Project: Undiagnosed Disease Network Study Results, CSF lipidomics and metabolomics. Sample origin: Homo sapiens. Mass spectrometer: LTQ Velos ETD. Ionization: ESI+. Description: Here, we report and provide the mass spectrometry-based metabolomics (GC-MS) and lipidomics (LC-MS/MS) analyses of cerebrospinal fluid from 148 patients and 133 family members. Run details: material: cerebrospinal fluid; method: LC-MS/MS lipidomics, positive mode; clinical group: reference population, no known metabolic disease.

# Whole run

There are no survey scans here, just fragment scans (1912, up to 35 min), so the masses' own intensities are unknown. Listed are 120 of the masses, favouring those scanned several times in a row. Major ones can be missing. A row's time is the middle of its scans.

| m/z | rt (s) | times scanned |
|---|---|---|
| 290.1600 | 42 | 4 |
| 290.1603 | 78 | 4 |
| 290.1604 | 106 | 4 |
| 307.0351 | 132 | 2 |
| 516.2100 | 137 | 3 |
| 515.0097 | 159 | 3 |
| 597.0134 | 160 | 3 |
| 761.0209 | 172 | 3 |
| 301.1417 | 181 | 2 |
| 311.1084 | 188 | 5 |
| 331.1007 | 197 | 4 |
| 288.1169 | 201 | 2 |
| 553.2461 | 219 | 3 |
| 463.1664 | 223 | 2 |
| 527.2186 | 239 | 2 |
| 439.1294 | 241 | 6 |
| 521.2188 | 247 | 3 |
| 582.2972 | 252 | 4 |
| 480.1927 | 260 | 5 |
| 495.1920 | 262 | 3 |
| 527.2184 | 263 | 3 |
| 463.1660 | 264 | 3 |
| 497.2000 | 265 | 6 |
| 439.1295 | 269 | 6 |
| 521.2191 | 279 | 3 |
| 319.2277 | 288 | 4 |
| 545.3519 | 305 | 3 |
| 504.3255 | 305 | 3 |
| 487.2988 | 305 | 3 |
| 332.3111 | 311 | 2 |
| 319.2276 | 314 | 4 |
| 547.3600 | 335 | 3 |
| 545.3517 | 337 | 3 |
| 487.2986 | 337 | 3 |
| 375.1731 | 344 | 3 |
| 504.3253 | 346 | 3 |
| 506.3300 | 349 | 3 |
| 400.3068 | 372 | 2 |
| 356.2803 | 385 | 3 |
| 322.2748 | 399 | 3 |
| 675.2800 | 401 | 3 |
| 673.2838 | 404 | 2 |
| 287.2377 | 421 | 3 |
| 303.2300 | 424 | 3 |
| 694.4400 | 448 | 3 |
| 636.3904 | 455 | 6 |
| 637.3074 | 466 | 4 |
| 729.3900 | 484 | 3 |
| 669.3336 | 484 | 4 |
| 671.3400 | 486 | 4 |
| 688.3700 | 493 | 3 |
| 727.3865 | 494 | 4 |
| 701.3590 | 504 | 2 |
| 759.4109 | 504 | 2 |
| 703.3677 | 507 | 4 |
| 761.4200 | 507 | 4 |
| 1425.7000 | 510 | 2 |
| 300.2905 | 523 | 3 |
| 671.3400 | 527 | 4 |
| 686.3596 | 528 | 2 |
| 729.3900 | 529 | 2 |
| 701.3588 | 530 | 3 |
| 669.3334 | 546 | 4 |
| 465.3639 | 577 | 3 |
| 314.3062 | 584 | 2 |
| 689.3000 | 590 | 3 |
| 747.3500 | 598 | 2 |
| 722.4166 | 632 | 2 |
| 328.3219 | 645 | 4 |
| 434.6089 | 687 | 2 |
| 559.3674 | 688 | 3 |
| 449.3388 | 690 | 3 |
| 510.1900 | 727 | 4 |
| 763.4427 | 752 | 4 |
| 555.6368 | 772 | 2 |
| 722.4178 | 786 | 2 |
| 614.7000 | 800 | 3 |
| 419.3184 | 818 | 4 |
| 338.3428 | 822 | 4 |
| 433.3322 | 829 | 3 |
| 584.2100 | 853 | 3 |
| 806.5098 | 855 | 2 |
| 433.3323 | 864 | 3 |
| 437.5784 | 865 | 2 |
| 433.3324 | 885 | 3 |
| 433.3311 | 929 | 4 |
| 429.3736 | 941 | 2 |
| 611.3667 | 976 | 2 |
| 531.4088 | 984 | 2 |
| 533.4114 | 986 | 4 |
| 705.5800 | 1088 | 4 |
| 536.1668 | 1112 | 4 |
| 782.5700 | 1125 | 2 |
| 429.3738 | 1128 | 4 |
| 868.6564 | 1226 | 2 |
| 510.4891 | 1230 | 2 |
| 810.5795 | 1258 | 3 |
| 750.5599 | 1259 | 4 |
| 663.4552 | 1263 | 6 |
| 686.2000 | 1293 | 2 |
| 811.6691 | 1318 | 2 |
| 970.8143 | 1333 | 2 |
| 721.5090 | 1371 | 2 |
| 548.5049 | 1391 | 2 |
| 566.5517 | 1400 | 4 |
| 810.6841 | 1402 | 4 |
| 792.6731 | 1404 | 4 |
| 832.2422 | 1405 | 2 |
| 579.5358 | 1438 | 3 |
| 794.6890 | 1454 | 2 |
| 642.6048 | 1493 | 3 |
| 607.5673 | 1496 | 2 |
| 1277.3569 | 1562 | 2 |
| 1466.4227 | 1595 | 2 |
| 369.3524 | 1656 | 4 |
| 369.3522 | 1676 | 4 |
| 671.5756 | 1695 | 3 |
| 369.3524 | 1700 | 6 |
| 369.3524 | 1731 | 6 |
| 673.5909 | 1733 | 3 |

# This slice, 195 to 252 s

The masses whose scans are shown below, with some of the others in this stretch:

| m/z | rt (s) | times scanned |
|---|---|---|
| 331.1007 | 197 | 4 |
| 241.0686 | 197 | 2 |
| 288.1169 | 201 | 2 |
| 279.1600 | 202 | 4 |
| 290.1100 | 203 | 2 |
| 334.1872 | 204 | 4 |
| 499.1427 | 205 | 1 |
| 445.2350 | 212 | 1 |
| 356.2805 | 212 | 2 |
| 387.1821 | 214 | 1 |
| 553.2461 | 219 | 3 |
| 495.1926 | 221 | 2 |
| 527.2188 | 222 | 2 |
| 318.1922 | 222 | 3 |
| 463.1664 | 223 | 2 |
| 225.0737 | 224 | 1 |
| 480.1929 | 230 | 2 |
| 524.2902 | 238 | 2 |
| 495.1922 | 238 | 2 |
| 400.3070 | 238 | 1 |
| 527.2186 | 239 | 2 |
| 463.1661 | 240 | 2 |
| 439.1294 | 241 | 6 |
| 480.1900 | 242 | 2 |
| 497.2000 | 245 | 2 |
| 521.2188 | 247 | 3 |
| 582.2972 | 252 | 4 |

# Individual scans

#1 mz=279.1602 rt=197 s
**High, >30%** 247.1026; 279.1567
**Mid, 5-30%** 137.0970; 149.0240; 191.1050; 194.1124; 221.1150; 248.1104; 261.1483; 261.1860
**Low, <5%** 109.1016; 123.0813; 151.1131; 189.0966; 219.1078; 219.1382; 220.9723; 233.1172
Best ion formula, uncertain: C16H23O4+.

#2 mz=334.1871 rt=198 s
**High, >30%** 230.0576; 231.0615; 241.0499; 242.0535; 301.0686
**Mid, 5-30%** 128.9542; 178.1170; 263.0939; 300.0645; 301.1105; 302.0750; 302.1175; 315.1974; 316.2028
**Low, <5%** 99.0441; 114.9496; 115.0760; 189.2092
Composition C15H28NO7+; not identified further. A better scan would help confirm this. Much of the strong signal is not assigned to this ion.

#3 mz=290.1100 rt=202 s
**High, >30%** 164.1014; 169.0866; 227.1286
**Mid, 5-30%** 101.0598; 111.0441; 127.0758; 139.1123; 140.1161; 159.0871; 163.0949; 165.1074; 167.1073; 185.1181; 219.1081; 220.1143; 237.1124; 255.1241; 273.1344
Low-mass fragments fit 139.1123 C9H15O+, 127.0758 C7H11O2+, 101.0598 C5H9O2+.

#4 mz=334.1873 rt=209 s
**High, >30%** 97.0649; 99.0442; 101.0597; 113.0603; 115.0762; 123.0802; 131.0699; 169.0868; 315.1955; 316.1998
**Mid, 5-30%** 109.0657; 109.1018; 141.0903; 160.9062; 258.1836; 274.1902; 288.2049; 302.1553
C15H28NO7+; most likely C15H24O7 as [M+NH4]+. No structure assigned. A better scan would help confirm this. Estimated probability 0.75.
Fragment ions:
97.0649: C6H9O+
99.0442: C5H7O2+
101.0597: C5H9O2+
109.0657: C7H9O+
109.1018: C8H13+
113.0603: C6H9O2+
115.0762: C6H11O2+
123.0802: C8H11O+
131.0699: C6H11O3+
141.0903: C8H13O2+
169.0868: C9H13O3+

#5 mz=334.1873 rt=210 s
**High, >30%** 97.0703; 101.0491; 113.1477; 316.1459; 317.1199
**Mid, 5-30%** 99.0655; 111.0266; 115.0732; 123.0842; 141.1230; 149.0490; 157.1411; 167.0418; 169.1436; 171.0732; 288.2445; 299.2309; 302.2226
Best ion formula, uncertain: C15H28NO7+. A better scan would help confirm this. Much of the strong signal is not assigned to this ion.

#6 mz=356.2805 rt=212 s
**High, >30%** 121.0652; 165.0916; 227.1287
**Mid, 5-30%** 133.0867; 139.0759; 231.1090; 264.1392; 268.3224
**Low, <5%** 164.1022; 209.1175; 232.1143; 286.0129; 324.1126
Tentatively CC(C)(C)CC(C)(C)c1ccc(OCCOCCOCCO)cc1 or a related isomer (C20H34O4, [M+NH4]+). Estimated probability 0.52.
Fragment ions:
121.0652: C8H9O+
139.0759: C8H11O2+
165.0916: C10H13O2+
227.1287: C12H19O4+
Possible structures for C20H34O4 [M+NH4]+ (probability):
CC(C)(C)CC(C)(C)c1ccc(OCCOCCOCCO)cc1 0.37
CCCCCC(C)(C)c1ccc(OCCOCCOCCO)cc1 0.06
something else 0.57

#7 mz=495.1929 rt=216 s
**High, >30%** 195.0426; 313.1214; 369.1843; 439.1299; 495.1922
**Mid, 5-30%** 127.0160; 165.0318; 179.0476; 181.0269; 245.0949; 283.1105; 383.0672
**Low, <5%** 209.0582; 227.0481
Neutral losses: C4H8 to 439.1299. Formula candidates: C21H37O9P2+, score 0.24.

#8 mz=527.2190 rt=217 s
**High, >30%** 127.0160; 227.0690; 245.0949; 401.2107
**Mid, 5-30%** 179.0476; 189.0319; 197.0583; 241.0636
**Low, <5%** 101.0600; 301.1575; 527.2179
C22H41O10P2+; most likely C22H40O10P2 as [M+H]+. No structure assigned. Estimated probability 0.81.
Fragment ions:
101.0600: C5H9O2+
127.0160: C2H8O4P+
179.0476: C6H12O4P+
189.0319: C7H10O4P+
197.0583: C6H14O5P+
227.0690: C7H16O6P+
241.0636: C11H14O4P+
245.0949: C11H18O4P+
401.2107: C20H34O6P+
527.2179: C22H41O10P2+ (precursor)
Possible structures for C22H40O10P2 [M+H]+ (probability):
COP(=O)(OC)OCC(CO)(CO)COP(=O)(OC)Oc1ccc(C(C)(C)C)cc1C(C)(C)C (in silico) 0.14
something else 0.86

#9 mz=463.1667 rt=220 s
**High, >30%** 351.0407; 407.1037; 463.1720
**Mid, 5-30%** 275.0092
Neutral losses: C4H8 to 407.1037. Formula candidates: C24H28N2NaO4S+, score 0.09.

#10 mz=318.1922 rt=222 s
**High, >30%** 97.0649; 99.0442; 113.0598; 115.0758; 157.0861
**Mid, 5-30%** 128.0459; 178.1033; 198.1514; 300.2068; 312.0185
C15H28NO6+; most likely C15H24O6 as [M+NH4]+. No structure assigned. Estimated probability 0.88.
Fragment ions:
97.0649: C6H9O+
99.0442: C5H7O2+
113.0598: C6H9O2+
115.0758: C6H11O2+
157.0861: C8H13O3+

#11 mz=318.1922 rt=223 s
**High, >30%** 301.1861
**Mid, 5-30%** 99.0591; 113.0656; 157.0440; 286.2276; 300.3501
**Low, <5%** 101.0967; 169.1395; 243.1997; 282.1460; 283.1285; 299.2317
Composition C15H28NO6+; not identified further. A better scan would help confirm this.

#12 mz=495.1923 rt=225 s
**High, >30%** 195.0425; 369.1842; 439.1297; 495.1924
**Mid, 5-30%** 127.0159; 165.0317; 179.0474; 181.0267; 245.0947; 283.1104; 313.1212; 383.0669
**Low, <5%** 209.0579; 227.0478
Neutral losses: C4H8 to 439.1297. Formula candidates: C21H37O9P2+, score 0.52. If right, neutral C21H36O9P2, [M+H]+. If C21H37O9P2+: assigned product ions: 439.1297 C17H29O9P2+, 383.0669 C13H21O9P2+, 369.1842 C19H30O5P+, 313.1212 C15H22O5P+, 283.1104 C14H20O4P+, 245.0947 C11H18O4P+, 195.0425 C6H12O5P+, 181.0267 C5H10O5P+, 179.0474 C6H12O4P+, 165.0317 C5H10O4P+, 127.0159 C2H8O4P+.

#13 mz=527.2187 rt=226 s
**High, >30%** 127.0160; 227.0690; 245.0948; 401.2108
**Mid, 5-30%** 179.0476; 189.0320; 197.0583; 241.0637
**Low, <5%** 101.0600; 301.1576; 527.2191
C22H41O10P2+; most likely C22H40O10P2 as [M+H]+. No structure assigned. Estimated probability 0.81.
Fragment ions:
101.0600: C5H9O2+
127.0160: C2H8O4P+
179.0476: C6H12O4P+
189.0320: C7H10O4P+
197.0583: C6H14O5P+
227.0690: C7H16O6P+
241.0637: C11H14O4P+
245.0948: C11H18O4P+
401.2108: C20H34O6P+
527.2191: C22H41O10P2+ (precursor)
Possible structures for C22H40O10P2 [M+H]+ (probability):
COP(=O)(OC)OCC(CO)(CO)COP(=O)(OC)Oc1ccc(C(C)(C)C)cc1C(C)(C)C (in silico) 0.14
something else 0.86

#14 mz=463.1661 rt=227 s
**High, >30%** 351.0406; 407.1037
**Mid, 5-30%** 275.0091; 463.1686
Neutral losses: C4H8 to 407.1037. Formula candidates: C21H27N4O6S+, score 0.18.

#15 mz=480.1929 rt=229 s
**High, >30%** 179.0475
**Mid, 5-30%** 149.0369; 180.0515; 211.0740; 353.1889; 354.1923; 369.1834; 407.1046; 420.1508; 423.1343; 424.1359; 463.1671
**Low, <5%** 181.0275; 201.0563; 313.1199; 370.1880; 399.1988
Neutral losses: NH3 to 463.1671. Formula candidates: C24H31N3NaO4S+, score 0.16.

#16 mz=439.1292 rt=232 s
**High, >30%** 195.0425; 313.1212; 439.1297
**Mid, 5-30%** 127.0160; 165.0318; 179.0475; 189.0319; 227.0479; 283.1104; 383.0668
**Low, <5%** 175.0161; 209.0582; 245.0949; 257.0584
Formula candidates: C23H25ClNaO5+, score 0.13; C24H24O6P+, score 0.09.

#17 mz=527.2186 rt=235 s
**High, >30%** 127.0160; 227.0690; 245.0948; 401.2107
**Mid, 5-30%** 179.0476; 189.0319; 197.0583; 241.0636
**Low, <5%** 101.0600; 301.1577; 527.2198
C22H41O10P2+; most likely C22H40O10P2 as [M+H]+. No structure assigned. Estimated probability 0.81.
Fragment ions:
101.0600: C5H9O2+
127.0160: C2H8O4P+
179.0476: C6H12O4P+
189.0319: C7H10O4P+
197.0583: C6H14O5P+
227.0690: C7H16O6P+
241.0636: C11H14O4P+
245.0948: C11H18O4P+
401.2107: C20H34O6P+
527.2198: C22H41O10P2+ (precursor)
Possible structures for C22H40O10P2 [M+H]+ (probability):
COP(=O)(OC)OCC(CO)(CO)COP(=O)(OC)Oc1ccc(C(C)(C)C)cc1C(C)(C)C (in silico) 0.14
something else 0.86

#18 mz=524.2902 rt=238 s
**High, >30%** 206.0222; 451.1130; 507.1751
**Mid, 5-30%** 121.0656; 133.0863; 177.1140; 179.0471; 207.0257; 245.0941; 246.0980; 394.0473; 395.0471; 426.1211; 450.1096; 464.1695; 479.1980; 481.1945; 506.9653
Low-mass fragments fit 133.0863 C6H13O3+, 121.0656 C8H9O+.

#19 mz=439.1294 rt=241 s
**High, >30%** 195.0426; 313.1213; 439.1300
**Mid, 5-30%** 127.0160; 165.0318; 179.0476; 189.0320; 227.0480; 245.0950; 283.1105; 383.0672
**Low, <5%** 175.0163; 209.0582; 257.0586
Formula candidates: C23H25ClNaO5+, score 0.13; C24H24O6P+, score 0.10.

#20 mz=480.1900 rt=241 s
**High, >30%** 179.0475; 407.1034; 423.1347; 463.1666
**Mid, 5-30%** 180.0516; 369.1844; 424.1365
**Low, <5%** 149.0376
No annotation.

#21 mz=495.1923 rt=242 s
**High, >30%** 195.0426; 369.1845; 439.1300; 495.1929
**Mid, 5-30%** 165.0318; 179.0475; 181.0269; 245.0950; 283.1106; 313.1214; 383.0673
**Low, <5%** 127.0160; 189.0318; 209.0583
Neutral losses: C4H8 to 439.1300. Formula candidates: C21H37O9P2+, score 0.73. If right, neutral C21H36O9P2, [M+H]+. If C21H37O9P2+: assigned ions: 439.1300 C17H29O9P2+, 383.0673 C13H21O9P2+, 369.1845 C19H30O5P+, 313.1214 C15H22O5P+, 283.1106 C14H20O4P+, 245.0950 C11H18O4P+, 195.0426 C6H12O5P+, 181.0269 C5H10O5P+, 179.0475 C6H12O4P+, 165.0318 C5H10O4P+, 127.0160 C2H8O4P+.

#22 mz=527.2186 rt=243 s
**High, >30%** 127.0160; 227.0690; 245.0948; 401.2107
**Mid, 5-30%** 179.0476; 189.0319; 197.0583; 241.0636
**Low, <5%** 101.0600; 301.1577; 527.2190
C22H41O10P2+; most likely C22H40O10P2 as [M+H]+. No structure assigned. Estimated probability 0.81.
Fragment ions:
127.0160: C2H8O4P+
179.0476: C6H12O4P+
189.0319: C7H10O4P+
197.0583: C6H14O5P+
227.0690: C7H16O6P+
241.0636: C11H14O4P+
245.0948: C11H18O4P+
401.2107: C20H34O6P+
527.2190: C22H41O10P2+ (precursor)
Possible structures for C22H40O10P2 [M+H]+ (probability):
COP(=O)(OC)OCC(CO)(CO)COP(=O)(OC)Oc1ccc(C(C)(C)C)cc1C(C)(C)C (in silico) 0.14
something else 0.86

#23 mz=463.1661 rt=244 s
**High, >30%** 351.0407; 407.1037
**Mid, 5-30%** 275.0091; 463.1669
Neutral losses: C4H8 to 407.1037. Formula candidates: C21H27N4O6S+, score 0.18.

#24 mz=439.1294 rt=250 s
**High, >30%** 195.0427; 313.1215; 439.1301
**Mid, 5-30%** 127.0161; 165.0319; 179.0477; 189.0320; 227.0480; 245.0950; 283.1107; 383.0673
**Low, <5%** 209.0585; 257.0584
Formula candidates: C24H24O6P+, score 0.17.

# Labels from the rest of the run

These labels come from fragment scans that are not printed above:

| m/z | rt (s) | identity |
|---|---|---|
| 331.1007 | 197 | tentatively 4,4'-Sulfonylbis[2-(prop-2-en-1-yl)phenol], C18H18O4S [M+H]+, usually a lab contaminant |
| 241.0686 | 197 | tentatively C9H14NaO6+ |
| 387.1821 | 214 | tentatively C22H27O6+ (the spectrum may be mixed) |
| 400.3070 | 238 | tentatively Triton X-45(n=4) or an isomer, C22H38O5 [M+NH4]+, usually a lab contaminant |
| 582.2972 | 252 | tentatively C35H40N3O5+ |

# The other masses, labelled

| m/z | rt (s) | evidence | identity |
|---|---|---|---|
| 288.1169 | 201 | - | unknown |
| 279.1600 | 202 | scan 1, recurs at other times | tentatively C16H23O4+ (perhaps background, or a peak's tail) |
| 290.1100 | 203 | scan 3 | unknown |
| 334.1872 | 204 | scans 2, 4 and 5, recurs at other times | probably C15H24O7 [M+NH4]+ (perhaps background, or a peak's tail) |
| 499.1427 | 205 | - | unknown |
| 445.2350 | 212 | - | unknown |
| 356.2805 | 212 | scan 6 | tentatively CC(C)(C)CC(C)(C)c1ccc(OCCOCCOCCO)cc1 or an isomer, C20H34O4 [M+NH4]+, usually a lab contaminant |
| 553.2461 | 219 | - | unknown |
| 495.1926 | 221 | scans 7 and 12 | unknown |
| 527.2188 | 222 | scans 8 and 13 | probably C22H40O10P2 [M+H]+ |
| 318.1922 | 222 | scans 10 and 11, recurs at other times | probably C15H24O6 [M+NH4]+ (perhaps background, or a peak's tail) |
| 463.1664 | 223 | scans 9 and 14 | unknown |
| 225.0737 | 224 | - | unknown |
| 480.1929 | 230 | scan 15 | unknown |
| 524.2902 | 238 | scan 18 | unknown |
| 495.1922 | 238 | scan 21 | unknown |
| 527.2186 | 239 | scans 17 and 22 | probably C22H40O10P2 [M+H]+ |
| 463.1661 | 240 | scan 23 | unknown |
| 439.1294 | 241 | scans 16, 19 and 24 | unknown |
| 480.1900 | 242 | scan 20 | unknown |
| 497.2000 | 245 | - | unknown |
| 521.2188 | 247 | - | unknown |